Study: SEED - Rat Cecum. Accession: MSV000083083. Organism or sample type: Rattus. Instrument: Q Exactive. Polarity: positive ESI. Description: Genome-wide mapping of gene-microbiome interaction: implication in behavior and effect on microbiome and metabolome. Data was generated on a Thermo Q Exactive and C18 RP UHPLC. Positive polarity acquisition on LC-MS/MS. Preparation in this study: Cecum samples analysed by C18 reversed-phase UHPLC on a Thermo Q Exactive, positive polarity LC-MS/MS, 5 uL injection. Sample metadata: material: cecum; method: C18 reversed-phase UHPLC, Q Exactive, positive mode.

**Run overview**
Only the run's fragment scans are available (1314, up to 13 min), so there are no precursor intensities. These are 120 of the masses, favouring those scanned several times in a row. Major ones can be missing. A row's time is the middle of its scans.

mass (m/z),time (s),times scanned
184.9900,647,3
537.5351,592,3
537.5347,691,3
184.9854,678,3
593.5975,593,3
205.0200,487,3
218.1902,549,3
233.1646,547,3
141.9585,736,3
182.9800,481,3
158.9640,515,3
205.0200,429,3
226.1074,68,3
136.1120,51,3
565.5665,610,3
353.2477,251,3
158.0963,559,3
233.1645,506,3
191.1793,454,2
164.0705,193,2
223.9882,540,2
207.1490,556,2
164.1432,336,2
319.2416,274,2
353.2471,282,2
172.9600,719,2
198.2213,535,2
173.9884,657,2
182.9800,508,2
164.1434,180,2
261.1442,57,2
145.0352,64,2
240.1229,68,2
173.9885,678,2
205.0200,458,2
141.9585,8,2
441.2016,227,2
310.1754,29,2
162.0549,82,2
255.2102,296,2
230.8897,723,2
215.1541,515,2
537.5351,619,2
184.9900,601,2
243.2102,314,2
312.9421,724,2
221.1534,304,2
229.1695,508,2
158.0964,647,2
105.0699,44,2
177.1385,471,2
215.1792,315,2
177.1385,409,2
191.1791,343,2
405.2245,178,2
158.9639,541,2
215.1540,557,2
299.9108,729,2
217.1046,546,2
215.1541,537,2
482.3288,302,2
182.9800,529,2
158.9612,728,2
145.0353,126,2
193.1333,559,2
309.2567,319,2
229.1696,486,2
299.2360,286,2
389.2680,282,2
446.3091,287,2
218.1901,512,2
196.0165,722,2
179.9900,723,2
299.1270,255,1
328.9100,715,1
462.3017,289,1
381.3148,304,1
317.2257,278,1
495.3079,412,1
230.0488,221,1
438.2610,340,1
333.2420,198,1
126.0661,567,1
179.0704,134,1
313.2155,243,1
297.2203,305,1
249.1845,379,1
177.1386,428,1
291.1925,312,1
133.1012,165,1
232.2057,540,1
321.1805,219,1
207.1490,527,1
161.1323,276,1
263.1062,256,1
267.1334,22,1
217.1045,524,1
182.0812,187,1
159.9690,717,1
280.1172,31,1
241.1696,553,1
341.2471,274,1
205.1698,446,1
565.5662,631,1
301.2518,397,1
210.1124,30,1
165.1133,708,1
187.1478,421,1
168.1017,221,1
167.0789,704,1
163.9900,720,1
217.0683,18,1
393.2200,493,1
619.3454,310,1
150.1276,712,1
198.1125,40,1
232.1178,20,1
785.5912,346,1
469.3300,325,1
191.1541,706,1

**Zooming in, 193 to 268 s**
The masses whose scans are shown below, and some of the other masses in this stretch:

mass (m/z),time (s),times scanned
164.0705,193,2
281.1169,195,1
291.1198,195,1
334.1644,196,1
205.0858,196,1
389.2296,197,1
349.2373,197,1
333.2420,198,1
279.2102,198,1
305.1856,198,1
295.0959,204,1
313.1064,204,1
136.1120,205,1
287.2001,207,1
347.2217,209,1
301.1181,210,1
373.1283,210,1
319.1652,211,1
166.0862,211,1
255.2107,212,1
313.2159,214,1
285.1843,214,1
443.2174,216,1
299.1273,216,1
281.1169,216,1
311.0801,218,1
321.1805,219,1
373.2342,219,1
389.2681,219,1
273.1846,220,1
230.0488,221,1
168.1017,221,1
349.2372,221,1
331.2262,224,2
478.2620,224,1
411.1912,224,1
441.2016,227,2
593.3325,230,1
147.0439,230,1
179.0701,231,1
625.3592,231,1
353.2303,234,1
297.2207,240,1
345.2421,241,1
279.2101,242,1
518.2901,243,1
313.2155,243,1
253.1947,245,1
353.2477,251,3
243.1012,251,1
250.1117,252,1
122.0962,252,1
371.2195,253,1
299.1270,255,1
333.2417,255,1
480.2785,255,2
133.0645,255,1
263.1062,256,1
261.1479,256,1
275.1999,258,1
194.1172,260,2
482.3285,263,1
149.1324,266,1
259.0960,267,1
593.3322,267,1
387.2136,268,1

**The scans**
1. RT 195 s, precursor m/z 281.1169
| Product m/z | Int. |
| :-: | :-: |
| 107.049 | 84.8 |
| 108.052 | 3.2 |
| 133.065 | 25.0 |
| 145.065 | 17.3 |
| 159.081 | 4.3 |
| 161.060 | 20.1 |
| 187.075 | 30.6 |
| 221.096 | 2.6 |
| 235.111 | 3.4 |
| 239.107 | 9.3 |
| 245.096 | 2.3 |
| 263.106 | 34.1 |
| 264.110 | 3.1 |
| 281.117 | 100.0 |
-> Ion formula C18H17O3+; adduct and structure open.
Peak formulas, by exact mass:
  m/z 281.117 precursor
  m/z 263.106 C18H15O2+ loss of H2O
  m/z 239.107 C16H15O2+ loss of C2H2O
  m/z 187.075 C12H11O2+ loss of C6H6O
  m/z 161.060 C10H9O2+
  m/z 159.081 C11H11O+
  m/z 145.065 C10H9O+
  m/z 133.065 C9H9O+
  m/z 107.049 C7H7O+

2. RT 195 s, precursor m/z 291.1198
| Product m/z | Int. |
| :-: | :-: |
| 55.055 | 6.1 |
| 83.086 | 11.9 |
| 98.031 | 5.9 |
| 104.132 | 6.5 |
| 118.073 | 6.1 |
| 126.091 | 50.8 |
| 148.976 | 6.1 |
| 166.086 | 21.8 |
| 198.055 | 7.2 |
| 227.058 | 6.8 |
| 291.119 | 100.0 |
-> Ion formula probably C14H20NaO5+. A better scan would help confirm this.

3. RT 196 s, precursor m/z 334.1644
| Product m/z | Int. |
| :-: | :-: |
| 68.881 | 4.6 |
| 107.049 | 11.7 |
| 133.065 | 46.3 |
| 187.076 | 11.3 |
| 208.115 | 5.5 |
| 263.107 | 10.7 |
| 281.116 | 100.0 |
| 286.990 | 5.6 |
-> C18H24NO5+; most likely C18H20O5 as [M+NH4]+. No structure assigned.
Peak formulas, by exact mass:
  m/z 281.116 C18H17O3+ loss of 2 H2O + NH3
  m/z 263.107 C18H15O2+
  m/z 133.065 C9H9O+
  m/z 107.049 C7H7O+
Structure candidates for C18H20O5 [M+NH4]+, most likely first:
  20% O=C(O)C(Cc1cccc(O)c1)C(CO)Cc1cccc(O)c1 (in silico)
  80% something else

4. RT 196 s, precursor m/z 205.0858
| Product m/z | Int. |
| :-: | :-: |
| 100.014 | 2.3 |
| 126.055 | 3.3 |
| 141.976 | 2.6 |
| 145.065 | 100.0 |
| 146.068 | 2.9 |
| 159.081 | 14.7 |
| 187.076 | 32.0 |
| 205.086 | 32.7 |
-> Ion formula C12H13O3+; adduct and structure open.
Peak formulas, by exact mass:
  m/z 205.086 precursor
  m/z 187.076 C12H11O2+ loss of H2O
  m/z 159.081 C11H11O+ loss of CH2O2
  m/z 145.065 C10H9O+ loss of C2H4O2

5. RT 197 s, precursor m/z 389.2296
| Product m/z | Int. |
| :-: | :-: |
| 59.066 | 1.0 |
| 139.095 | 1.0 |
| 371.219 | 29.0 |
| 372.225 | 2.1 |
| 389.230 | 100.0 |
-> C21H34NaO5+; most likely C21H34O5 as [M+Na]+. No structure assigned. Class: Fatty Acyls.
Peak formulas, by exact mass:
  m/z 389.230 precursor
  m/z 371.219 C21H32NaO4+ loss of H2O
Structure candidates for C21H34O5 [M+Na]+, most likely first:
  44% Arbaprostil, CCCCCC(C)(O)C=CC1C(O)CC(=O)C1CC=CCCCC(=O)O
  7% 15(R)-15-methyl Prostaglandin D2, CCCCCC(C)(O)C=CC1C(=O)CC(O)C1CC=CCCCC(=O)O
  6% CCCCC(C)C(O)C=CC1C(O)CC(=O)C1CC=CCCCC(=O)O
  43% something else

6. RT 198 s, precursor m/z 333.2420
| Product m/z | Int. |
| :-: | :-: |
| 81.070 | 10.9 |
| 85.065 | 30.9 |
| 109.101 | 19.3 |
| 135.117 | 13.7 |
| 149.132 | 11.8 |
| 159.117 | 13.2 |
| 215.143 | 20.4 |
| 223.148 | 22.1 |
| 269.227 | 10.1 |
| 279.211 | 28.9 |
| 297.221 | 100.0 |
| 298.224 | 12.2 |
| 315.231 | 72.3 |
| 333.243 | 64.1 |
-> [M+H]+ of C21H32O3. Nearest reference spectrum Alfaxalone, CC(=O)C1CCC2C3CCC4CC(O)CCC4(C)C3C(=O)CC12C; the fit is partial, so an isomer is as likely.
Peak formulas, by exact mass:
  m/z 333.243 precursor
  m/z 315.231 C21H31O2+ loss of H2O
  m/z 297.221 C21H29O+ loss of 2 H2O
  m/z 279.211 C21H27+ loss of 3 H2O
  m/z 215.143 C15H19O+
  m/z 159.117 C12H15+
  m/z 149.132 C11H17+
  m/z 135.117 C10H15+
  m/z 109.101 C8H13+
  m/z 85.065 C5H9O+
  m/z 81.070 C6H9+

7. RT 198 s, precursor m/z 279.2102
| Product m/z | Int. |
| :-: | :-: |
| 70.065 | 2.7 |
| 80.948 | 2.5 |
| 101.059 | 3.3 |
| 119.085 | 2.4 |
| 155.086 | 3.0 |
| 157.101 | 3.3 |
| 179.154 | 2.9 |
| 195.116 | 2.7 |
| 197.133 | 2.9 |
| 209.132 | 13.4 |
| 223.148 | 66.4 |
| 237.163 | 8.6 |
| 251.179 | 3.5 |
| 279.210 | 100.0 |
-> Ion formula C21H27+; adduct and structure open. This ion alone may not settle the call.
Peak formulas, by exact mass:
  m/z 279.210 precursor
  m/z 251.179 C19H23+ loss of C2H4
  m/z 237.163 C18H21+ loss of C3H6
  m/z 223.148 C17H19+ loss of C4H8
  m/z 209.132 C16H17+ loss of C5H10
  m/z 197.133 C15H17+ loss of C6H10
  m/z 157.101 C12H13+
  m/z 155.086 C12H11+

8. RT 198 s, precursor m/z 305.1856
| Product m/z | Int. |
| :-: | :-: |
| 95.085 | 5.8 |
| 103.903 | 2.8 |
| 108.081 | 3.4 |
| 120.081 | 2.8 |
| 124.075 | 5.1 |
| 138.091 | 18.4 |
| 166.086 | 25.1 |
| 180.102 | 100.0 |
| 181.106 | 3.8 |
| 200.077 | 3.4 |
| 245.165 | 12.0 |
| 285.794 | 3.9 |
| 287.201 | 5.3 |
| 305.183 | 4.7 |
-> Ion formula C17H25N2O3+; adduct and structure open.
Peak formulas, by exact mass:
  m/z 305.183 precursor
  m/z 245.165 C15H21N2O+ loss of C2H4O2
  m/z 180.102 C10H14NO2+
  m/z 166.086 C9H12NO2+
  m/z 138.091 C8H12NO+
  m/z 124.075 C7H10NO+
  m/z 95.085 C7H11+

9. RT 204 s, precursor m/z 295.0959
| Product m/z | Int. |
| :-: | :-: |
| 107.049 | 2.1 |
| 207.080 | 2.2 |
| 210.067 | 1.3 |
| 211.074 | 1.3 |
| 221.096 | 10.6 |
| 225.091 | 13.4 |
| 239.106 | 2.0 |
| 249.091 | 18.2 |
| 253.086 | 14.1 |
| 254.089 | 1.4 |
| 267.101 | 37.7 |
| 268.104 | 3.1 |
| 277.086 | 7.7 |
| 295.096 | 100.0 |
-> Ion formula C18H15O4+; adduct and structure open.
Peak formulas, by exact mass:
  m/z 295.096 precursor
  m/z 277.086 C18H13O3+ loss of H2O
  m/z 267.101 C17H15O3+ loss of CO
  m/z 253.086 C16H13O3+ loss of C2H2O
  m/z 249.091 C17H13O2+ loss of CH2O2
  m/z 239.106 C16H15O2+ loss of C2O2
  m/z 225.091 C15H13O2+ loss of C3H2O2
  m/z 221.096 C16H13O+ loss of C2H2O3
  m/z 207.080 C15H11O+ loss of C3H4O3
  m/z 107.049 C7H7O+

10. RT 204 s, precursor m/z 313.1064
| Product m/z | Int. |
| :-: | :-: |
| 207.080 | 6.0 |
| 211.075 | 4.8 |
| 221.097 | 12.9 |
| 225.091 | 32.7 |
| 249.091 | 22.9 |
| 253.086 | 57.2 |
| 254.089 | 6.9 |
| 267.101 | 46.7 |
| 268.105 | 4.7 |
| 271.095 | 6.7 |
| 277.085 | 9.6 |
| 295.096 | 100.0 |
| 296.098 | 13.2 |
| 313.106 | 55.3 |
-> C18H17O5+; most likely C18H16O5 as [M+H]+. No structure assigned.
Peak formulas, by exact mass:
  m/z 313.106 precursor
  m/z 295.096 C18H15O4+ loss of H2O
  m/z 277.085 C18H13O3+ loss of 2 H2O
  m/z 267.101 C17H15O3+ loss of CH2O2
  m/z 253.086 C16H13O3+ loss of C2H4O2
  m/z 249.091 C17H13O2+ loss of CH2O2 + H2O
  m/z 225.091 C15H13O2+ loss of C3H4O3
  m/z 221.097 C16H13O+ loss of C2H4O4
  m/z 211.075 C14H11O2+
  m/z 207.080 C15H11O+

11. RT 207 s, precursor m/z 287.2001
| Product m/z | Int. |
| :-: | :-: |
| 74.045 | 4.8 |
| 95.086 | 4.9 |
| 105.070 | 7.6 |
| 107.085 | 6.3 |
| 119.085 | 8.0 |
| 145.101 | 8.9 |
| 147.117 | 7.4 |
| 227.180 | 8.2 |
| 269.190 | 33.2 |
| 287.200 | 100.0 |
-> C19H27O2+; most likely C19H26O2 as [M+H]+. No structure assigned.
Peak formulas, by exact mass:
  m/z 287.200 precursor
  m/z 269.190 C19H25O+ loss of H2O
  m/z 227.180 C17H23+ loss of C2H4O2
  m/z 147.117 C11H15+
  m/z 145.101 C11H13+
  m/z 119.085 C9H11+
  m/z 107.085 C8H11+
  m/z 105.070 C8H9+
  m/z 95.086 C7H11+
Structure candidates for C19H28O3 [M+H-H2O]+, most likely first:
  4% 1,2,4,5-Tetrahydrotestolactone, CC12CCC3C(CCC4CC(=O)CCC43C)C1CCC(=O)O2
  4% CC1(C)C2=C(CC1O)C1CCC3CC(=O)OCC3(C)C1CC2
  4% CC12COC(=O)CC1CC=C1C2CCC2(C)C1CCC2(C)O
  3% CC12C(=O)CCC1C1CCC3CC(O)CCC3(C)C1CC2=O
  85% something else

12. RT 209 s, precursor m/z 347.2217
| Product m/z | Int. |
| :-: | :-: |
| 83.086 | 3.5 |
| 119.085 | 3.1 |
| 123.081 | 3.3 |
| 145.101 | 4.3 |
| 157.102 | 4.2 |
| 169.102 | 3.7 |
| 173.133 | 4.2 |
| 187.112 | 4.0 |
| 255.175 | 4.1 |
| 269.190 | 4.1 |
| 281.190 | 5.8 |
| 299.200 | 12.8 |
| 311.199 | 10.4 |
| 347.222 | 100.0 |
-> Ion formula C21H31O4+; adduct and structure open.
Peak formulas, by exact mass:
  m/z 347.222 precursor
  m/z 299.200 C20H27O2+ loss of CH4O2
  m/z 281.190 C20H25O+
  m/z 269.190 C19H25O+ loss of C2H6O3
  m/z 187.112 C13H15O+
  m/z 173.133 C13H17+
  m/z 157.102 C12H13+
  m/z 145.101 C11H13+
  m/z 123.081 C8H11O+
  m/z 119.085 C9H11+
  m/z 83.086 C6H11+
Structure candidates for C21H30O4 [M+H]+, most likely first:
  25% 21-hydroxy-5beta-pregnane-3,11,20-trione, CC12CC(=O)C3C(CCC4CC(=O)CCC43C)C1CCC2C(=O)CO
  12% 19-Hydroxydeoxycorticosterone, CC12CCC3C(CCC4=CC(=O)CCC43CO)C1CCC2C(=O)CO
  8% CC12OCC34C(O)CC5C(CC=C6CC(O)CCC65C)C3(CCC14)O2
  55% something else

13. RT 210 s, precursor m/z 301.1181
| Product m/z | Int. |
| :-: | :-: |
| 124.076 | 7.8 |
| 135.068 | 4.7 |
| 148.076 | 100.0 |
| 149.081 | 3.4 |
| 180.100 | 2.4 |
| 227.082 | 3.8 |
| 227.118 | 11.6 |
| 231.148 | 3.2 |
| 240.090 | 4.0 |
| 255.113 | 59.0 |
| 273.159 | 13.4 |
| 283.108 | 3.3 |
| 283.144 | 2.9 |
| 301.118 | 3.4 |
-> C16H17N2O4+; most likely C16H16N2O4 as [M+H]+. No structure assigned.
Peak formulas, by exact mass:
  m/z 301.118 precursor
  m/z 255.113 C15H15N2O2+ loss of CH2O2
  m/z 227.118 C14H15N2O+ loss of C2H2O3
  m/z 148.076 C9H10NO+
  m/z 124.076 C7H10NO+

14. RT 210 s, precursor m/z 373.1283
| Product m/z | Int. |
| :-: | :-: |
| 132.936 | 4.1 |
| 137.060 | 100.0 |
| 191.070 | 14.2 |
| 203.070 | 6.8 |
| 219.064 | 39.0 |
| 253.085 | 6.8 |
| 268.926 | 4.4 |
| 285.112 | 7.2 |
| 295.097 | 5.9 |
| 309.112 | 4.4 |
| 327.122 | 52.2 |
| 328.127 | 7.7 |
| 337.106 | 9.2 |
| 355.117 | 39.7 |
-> Ion formula C20H21O7+; adduct and structure open.
Peak formulas, by exact mass:
  m/z 355.117 C20H19O6+ loss of H2O
  m/z 337.106 C20H17O5+ loss of 2 H2O
  m/z 327.122 C19H19O5+ loss of CH2O2
  m/z 309.112 C19H17O4+ loss of CH2O2 + H2O
  m/z 295.097 C18H15O4+ loss of C2H6O3
  m/z 285.112 C17H17O4+ loss of C3H4O3
  m/z 253.085 C16H13O3+
  m/z 219.064 C12H11O4+
  m/z 203.070 C12H11O3+
  m/z 191.070 C11H11O3+
  m/z 137.060 C8H9O2+

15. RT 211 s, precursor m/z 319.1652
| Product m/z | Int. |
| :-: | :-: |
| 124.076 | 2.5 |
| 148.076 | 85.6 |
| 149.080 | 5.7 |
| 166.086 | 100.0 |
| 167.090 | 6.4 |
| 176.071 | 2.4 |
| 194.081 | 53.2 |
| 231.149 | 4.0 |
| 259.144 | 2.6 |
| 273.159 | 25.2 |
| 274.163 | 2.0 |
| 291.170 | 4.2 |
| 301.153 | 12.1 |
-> C17H23N2O4+; most likely C17H22N2O4 as [M+H]+. No structure assigned.
Peak formulas, by exact mass:
  m/z 291.170 C16H23N2O3+ loss of CO
  m/z 273.159 C16H21N2O2+ loss of CH2O2
  m/z 194.081 C10H12NO3+
  m/z 166.086 C9H12NO2+
  m/z 148.076 C9H10NO+

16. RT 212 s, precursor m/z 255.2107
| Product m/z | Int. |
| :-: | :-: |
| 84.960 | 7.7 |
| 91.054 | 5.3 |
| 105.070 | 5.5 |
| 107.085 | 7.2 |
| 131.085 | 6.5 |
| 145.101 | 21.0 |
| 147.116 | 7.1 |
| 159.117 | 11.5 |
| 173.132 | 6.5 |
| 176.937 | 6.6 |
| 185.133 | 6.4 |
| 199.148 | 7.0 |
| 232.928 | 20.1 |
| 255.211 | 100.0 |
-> Ion formula C19H27+; adduct and structure open.
Peak formulas, by exact mass:
  m/z 255.211 precursor
  m/z 199.148 C15H19+ loss of C4H8
  m/z 185.133 C14H17+ loss of C5H10
  m/z 173.132 C13H17+ loss of C6H10
  m/z 159.117 C12H15+ loss of C7H12
  m/z 147.116 C11H15+
  m/z 145.101 C11H13+
  m/z 131.085 C10H11+
  m/z 107.085 C8H11+
  m/z 105.070 C8H9+
  m/z 91.054 C7H7+
Structure candidates for C19H30O2 [M+H-2H2O]+, most likely first:
  13% CC12CCC3C(CCC4CC(O)CCC43C)C1=CCC2O
  6% CC12C=CCC1C1C(O)CC3CC(O)CCC3(C)C1CC2
  81% something else

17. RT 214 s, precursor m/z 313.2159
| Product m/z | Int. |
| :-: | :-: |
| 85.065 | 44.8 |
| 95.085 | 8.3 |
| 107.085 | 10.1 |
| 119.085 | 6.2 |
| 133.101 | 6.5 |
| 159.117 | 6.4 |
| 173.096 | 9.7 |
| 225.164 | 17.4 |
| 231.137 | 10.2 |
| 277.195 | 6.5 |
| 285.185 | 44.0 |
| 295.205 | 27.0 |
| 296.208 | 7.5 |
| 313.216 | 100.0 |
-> Ion formula C21H29O2+; adduct and structure open. Class: Steroids and steroid derivatives.
Peak formulas, by exact mass:
  m/z 313.216 precursor
  m/z 295.205 C21H27O+ loss of H2O
  m/z 285.185 C19H25O2+ loss of C2H4
  m/z 277.195 C21H25+ loss of 2 H2O
  m/z 231.137 C15H19O2+ loss of C6H10
  m/z 225.164 C17H21+ loss of C4H8O2
  m/z 173.096 C12H13O+
  m/z 159.117 C12H15+
  m/z 133.101 C10H13+
  m/z 119.085 C9H11+
  m/z 107.085 C8H11+
  m/z 95.085 C7H11+
  m/z 85.065 C5H9O+

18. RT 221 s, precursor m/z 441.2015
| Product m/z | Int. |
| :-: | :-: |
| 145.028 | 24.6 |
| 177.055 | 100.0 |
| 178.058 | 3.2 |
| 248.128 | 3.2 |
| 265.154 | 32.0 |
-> [M+H]+ of C24H28N2O6. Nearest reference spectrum Diferuloyl putrescine, COc1cc(C=CC(=O)NCCCCNC(=O)C=Cc2ccc(O)c(OC)c2)ccc1O; the fit is partial, so an isomer is as likely. Compound class: Benzenoids > Phenols.
Peak formulas, by exact mass:
  m/z 265.154 C14H21N2O3+
  m/z 248.128 C14H18NO3+
  m/z 177.055 C10H9O3+
  m/z 145.028 C9H5O2+

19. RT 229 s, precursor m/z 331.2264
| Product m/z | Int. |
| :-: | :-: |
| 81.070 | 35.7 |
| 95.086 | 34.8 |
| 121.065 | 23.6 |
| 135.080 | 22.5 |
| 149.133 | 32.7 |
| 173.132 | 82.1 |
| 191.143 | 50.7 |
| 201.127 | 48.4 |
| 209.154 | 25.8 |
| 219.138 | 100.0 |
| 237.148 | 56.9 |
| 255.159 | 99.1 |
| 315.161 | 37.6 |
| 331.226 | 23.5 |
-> Ion formula C21H31O3+; adduct and structure open.
Peak formulas, by exact mass:
  m/z 331.226 precursor
  m/z 237.148 C14H21O3+ loss of C7H10
  m/z 219.138 C14H19O2+
  m/z 209.154 C13H21O2+
  m/z 201.127 C14H17O+
  m/z 191.143 C13H19O+
  m/z 173.132 C13H17+
  m/z 149.133 C11H17+
  m/z 135.080 C9H11O+
  m/z 121.065 C8H9O+
  m/z 95.086 C7H11+
  m/z 81.070 C6H9+

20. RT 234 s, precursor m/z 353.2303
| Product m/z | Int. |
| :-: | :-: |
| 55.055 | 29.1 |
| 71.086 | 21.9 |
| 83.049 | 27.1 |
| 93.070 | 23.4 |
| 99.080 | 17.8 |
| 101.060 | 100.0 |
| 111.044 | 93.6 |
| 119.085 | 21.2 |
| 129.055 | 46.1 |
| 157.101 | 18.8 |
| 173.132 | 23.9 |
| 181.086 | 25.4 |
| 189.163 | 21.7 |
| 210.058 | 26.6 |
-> Ion formula C20H33O5+; adduct and structure open.
Peak formulas, by exact mass:
  m/z 189.163 C14H21+
  m/z 181.086 C10H13O3+
  m/z 173.132 C13H17+
  m/z 157.101 C12H13+
  m/z 129.055 C6H9O3+
  m/z 119.085 C9H11+
  m/z 111.044 C6H7O2+
  m/z 101.060 C5H9O2+
  m/z 99.080 C6H11O+
  m/z 93.070 C7H9+
  m/z 83.049 C5H7O+
  m/z 71.086 C5H11+
  m/z 55.055 C4H7+

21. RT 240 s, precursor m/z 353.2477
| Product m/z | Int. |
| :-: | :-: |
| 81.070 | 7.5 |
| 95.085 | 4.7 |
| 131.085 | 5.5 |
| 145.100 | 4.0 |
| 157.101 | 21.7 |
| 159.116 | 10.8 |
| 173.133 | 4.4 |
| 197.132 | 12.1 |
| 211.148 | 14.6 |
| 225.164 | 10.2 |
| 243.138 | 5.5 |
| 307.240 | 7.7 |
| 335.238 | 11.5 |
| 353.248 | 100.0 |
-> Ion formula C24H33O2+; adduct and structure open. Class: Steroids and steroid derivatives.
Peak formulas, by exact mass:
  m/z 353.248 precursor
  m/z 335.238 C24H31O+ loss of H2O
  m/z 243.138 C16H19O2+
  m/z 225.164 C17H21+
  m/z 211.148 C16H19+
  m/z 197.132 C15H17+
  m/z 173.133 C13H17+
  m/z 159.116 C12H15+
  m/z 157.101 C12H13+
  m/z 145.100 C11H13+
  m/z 131.085 C10H11+
  m/z 95.085 C7H11+
  m/z 81.070 C6H9+

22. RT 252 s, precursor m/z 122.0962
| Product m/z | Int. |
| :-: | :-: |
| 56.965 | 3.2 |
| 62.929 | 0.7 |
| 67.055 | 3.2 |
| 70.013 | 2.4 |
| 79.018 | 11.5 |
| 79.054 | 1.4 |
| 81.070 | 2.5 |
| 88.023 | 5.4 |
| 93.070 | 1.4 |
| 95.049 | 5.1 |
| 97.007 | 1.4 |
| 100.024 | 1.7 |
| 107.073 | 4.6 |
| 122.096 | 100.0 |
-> C8H12N+; most likely C8H11N as [M+H]+. No structure assigned.

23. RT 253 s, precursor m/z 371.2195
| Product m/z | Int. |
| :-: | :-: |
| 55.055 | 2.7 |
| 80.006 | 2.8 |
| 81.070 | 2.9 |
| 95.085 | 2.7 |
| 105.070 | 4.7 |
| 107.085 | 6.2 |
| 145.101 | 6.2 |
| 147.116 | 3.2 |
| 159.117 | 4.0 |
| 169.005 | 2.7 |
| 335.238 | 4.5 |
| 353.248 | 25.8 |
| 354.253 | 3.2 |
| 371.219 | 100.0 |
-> Low-mass fragments fit 159.117 C12H15+, 147.116 C11H15+, 145.101 C11H13+, 107.085 C8H11+, 105.070 C8H9+, 95.085 C7H11+, 81.070 C6H9+, 55.055 C4H7+. Formula: undetermined. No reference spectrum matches.

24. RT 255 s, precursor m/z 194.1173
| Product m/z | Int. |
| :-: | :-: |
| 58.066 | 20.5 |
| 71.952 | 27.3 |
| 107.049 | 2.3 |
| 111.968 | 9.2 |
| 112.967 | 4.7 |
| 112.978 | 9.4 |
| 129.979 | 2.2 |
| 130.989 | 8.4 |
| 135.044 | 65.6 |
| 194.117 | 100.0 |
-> C11H16NO2+; most likely C11H16NO2 as [M]+. No structure assigned.
Peak formulas, by exact mass:
  m/z 194.117 precursor
  m/z 135.044 C8H7O2+ loss of C3H9N
  m/z 58.066 C3H8N+
Structure candidates for C11H16NO2 [M]+, most likely first:
  48% (4-carboxyphenyl)methyl-trimethylazanium, C[N+](C)(C)Cc1ccc(C(=O)O)cc1
  3% (3-carboxyphenyl)methyl-trimethylazanium, C[N+](C)(C)Cc1cccc(C(=O)O)c1
  49% something else

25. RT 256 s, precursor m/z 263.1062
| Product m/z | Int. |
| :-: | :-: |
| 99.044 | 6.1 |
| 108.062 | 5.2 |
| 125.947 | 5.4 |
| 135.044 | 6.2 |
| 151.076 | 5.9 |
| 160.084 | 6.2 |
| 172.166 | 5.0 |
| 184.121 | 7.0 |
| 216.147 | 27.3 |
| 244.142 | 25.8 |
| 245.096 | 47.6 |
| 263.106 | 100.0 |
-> Ion formula probably C18H15O2+.

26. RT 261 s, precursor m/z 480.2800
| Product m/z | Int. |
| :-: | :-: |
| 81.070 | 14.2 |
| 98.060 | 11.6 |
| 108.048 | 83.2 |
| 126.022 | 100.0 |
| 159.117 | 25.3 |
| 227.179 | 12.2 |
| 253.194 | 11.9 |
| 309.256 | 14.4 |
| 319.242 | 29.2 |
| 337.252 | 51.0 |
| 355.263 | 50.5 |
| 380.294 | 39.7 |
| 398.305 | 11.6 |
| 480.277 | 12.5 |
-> Low-mass fragments fit 159.117 C12H15+, 98.060 C5H8NO+, 81.070 C6H9+. Formula: undetermined. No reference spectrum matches.

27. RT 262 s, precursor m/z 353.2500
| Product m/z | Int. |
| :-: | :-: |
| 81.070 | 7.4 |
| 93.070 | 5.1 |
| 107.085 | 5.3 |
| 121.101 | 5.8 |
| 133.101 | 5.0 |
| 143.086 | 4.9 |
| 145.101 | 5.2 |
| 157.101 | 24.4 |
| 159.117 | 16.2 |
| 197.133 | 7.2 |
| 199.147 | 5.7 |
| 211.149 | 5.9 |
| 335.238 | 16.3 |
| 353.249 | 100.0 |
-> Low-mass fragments fit 145.101 C11H13+, 143.086 C11H11+, 133.101 C10H13+, 121.101 C9H13+, 107.085 C8H11+, 93.070 C7H9+, 81.070 C6H9+. Formula: undetermined. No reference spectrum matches.

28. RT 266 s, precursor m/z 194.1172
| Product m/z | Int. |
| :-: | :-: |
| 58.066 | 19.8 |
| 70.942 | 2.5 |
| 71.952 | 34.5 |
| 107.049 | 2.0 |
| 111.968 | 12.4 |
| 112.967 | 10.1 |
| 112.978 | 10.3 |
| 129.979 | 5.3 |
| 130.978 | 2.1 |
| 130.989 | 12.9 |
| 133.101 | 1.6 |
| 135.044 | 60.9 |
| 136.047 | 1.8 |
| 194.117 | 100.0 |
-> C11H16NO2+; most likely C11H16NO2 as [M]+. No structure assigned.
Peak formulas, by exact mass:
  m/z 194.117 precursor
  m/z 135.044 C8H7O2+ loss of C3H9N
  m/z 58.066 C3H8N+
Structure candidates for C11H16NO2 [M]+, most likely first:
  48% (4-carboxyphenyl)methyl-trimethylazanium, C[N+](C)(C)Cc1ccc(C(=O)O)cc1
  3% (3-carboxyphenyl)methyl-trimethylazanium, C[N+](C)(C)Cc1cccc(C(=O)O)c1
  49% something else

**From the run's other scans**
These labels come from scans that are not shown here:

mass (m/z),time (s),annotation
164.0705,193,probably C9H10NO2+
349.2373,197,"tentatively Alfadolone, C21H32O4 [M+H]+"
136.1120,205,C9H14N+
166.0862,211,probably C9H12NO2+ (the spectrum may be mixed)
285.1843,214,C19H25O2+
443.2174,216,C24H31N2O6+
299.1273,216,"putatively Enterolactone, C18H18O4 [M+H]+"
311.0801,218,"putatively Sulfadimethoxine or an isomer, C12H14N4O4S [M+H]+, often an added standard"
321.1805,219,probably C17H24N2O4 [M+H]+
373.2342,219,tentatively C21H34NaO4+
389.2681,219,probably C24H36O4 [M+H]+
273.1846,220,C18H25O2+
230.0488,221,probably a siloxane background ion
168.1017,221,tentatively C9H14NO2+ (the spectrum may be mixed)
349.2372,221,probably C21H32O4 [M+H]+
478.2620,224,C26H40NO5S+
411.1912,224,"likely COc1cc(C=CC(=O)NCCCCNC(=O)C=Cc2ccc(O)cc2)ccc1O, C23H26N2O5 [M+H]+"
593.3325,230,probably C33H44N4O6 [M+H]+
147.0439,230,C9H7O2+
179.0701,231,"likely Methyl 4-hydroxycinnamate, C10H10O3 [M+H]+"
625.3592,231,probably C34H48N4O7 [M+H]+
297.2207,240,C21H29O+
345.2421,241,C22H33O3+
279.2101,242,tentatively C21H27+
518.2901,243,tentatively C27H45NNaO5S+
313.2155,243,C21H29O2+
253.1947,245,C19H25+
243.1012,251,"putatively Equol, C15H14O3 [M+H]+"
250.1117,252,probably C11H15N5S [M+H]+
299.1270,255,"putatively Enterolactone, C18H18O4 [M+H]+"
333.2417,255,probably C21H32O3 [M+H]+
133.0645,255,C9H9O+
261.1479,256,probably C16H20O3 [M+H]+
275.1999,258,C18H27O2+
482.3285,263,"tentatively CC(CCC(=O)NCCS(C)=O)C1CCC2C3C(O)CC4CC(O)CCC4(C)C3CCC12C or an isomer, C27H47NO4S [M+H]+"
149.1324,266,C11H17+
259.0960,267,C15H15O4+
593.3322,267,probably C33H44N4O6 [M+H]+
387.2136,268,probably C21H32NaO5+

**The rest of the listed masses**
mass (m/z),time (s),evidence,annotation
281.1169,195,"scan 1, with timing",probably [M+H-2H2O]+ of the molecule that gives 334.1644 (C18H20O5)
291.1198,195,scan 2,tentatively C14H20NaO5+
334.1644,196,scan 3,probably C18H20O5 [M+NH4]+
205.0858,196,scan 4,C12H13O3+
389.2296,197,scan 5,probably C21H34O5 [M+Na]+
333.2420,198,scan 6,"tentatively Alfaxalone or an isomer, C21H32O3 [M+H]+"
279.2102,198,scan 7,probably C21H27+
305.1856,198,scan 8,C17H25N2O3+
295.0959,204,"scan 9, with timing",probably [M+H-H2O]+ of the molecule that gives 313.1064 (C18H16O5)
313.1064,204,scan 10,probably C18H16O5 [M+H]+
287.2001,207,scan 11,probably C19H26O2 [M+H]+
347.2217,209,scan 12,C21H31O4+
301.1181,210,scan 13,probably C16H16N2O4 [M+H]+
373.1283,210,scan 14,C20H21O7+
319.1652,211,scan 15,probably C17H22N2O4 [M+H]+
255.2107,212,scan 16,C19H27+
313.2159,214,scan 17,C21H29O2+
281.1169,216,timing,probably [M+H-H2O]+ of the molecule that gives 299.1273 (putatively Enterolactone)
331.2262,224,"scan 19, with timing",probably [M+H-H2O]+ of the molecule that gives 349.2372 (C21H32O4)
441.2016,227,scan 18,"tentatively Diferuloyl putrescine or an isomer, C24H28N2O6 [M+H]+"
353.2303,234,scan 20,C20H33O5+
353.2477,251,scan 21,C24H33O2+
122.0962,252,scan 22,probably C8H11N [M+H]+
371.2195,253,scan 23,unlabelled
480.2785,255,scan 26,unlabelled
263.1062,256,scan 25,tentatively C18H15O2+
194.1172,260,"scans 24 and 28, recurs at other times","probably C11H16NO2 [M]+ (perhaps background, or a peak's tail)"

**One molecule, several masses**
- At 196 s, 2 masses probably come from one molecule, C18H20O5: 334.1644 [M+NH4]+ and 281.1169 [M+H-2H2O]+.
- At 204 s, 2 masses probably come from one molecule, C18H16O5: 313.1064 [M+H]+ and 295.0959 [M+H-H2O]+.
- At 216 s, 2 masses probably come from one molecule, putatively Enterolactone (C18H18O4): 299.1273 [M+H]+ and 281.1169 [M+H-H2O]+.
- At 221 s, 2 masses probably come from one molecule, C21H32O4: 349.2372 [M+H]+ and 331.2262 [M+H-H2O]+.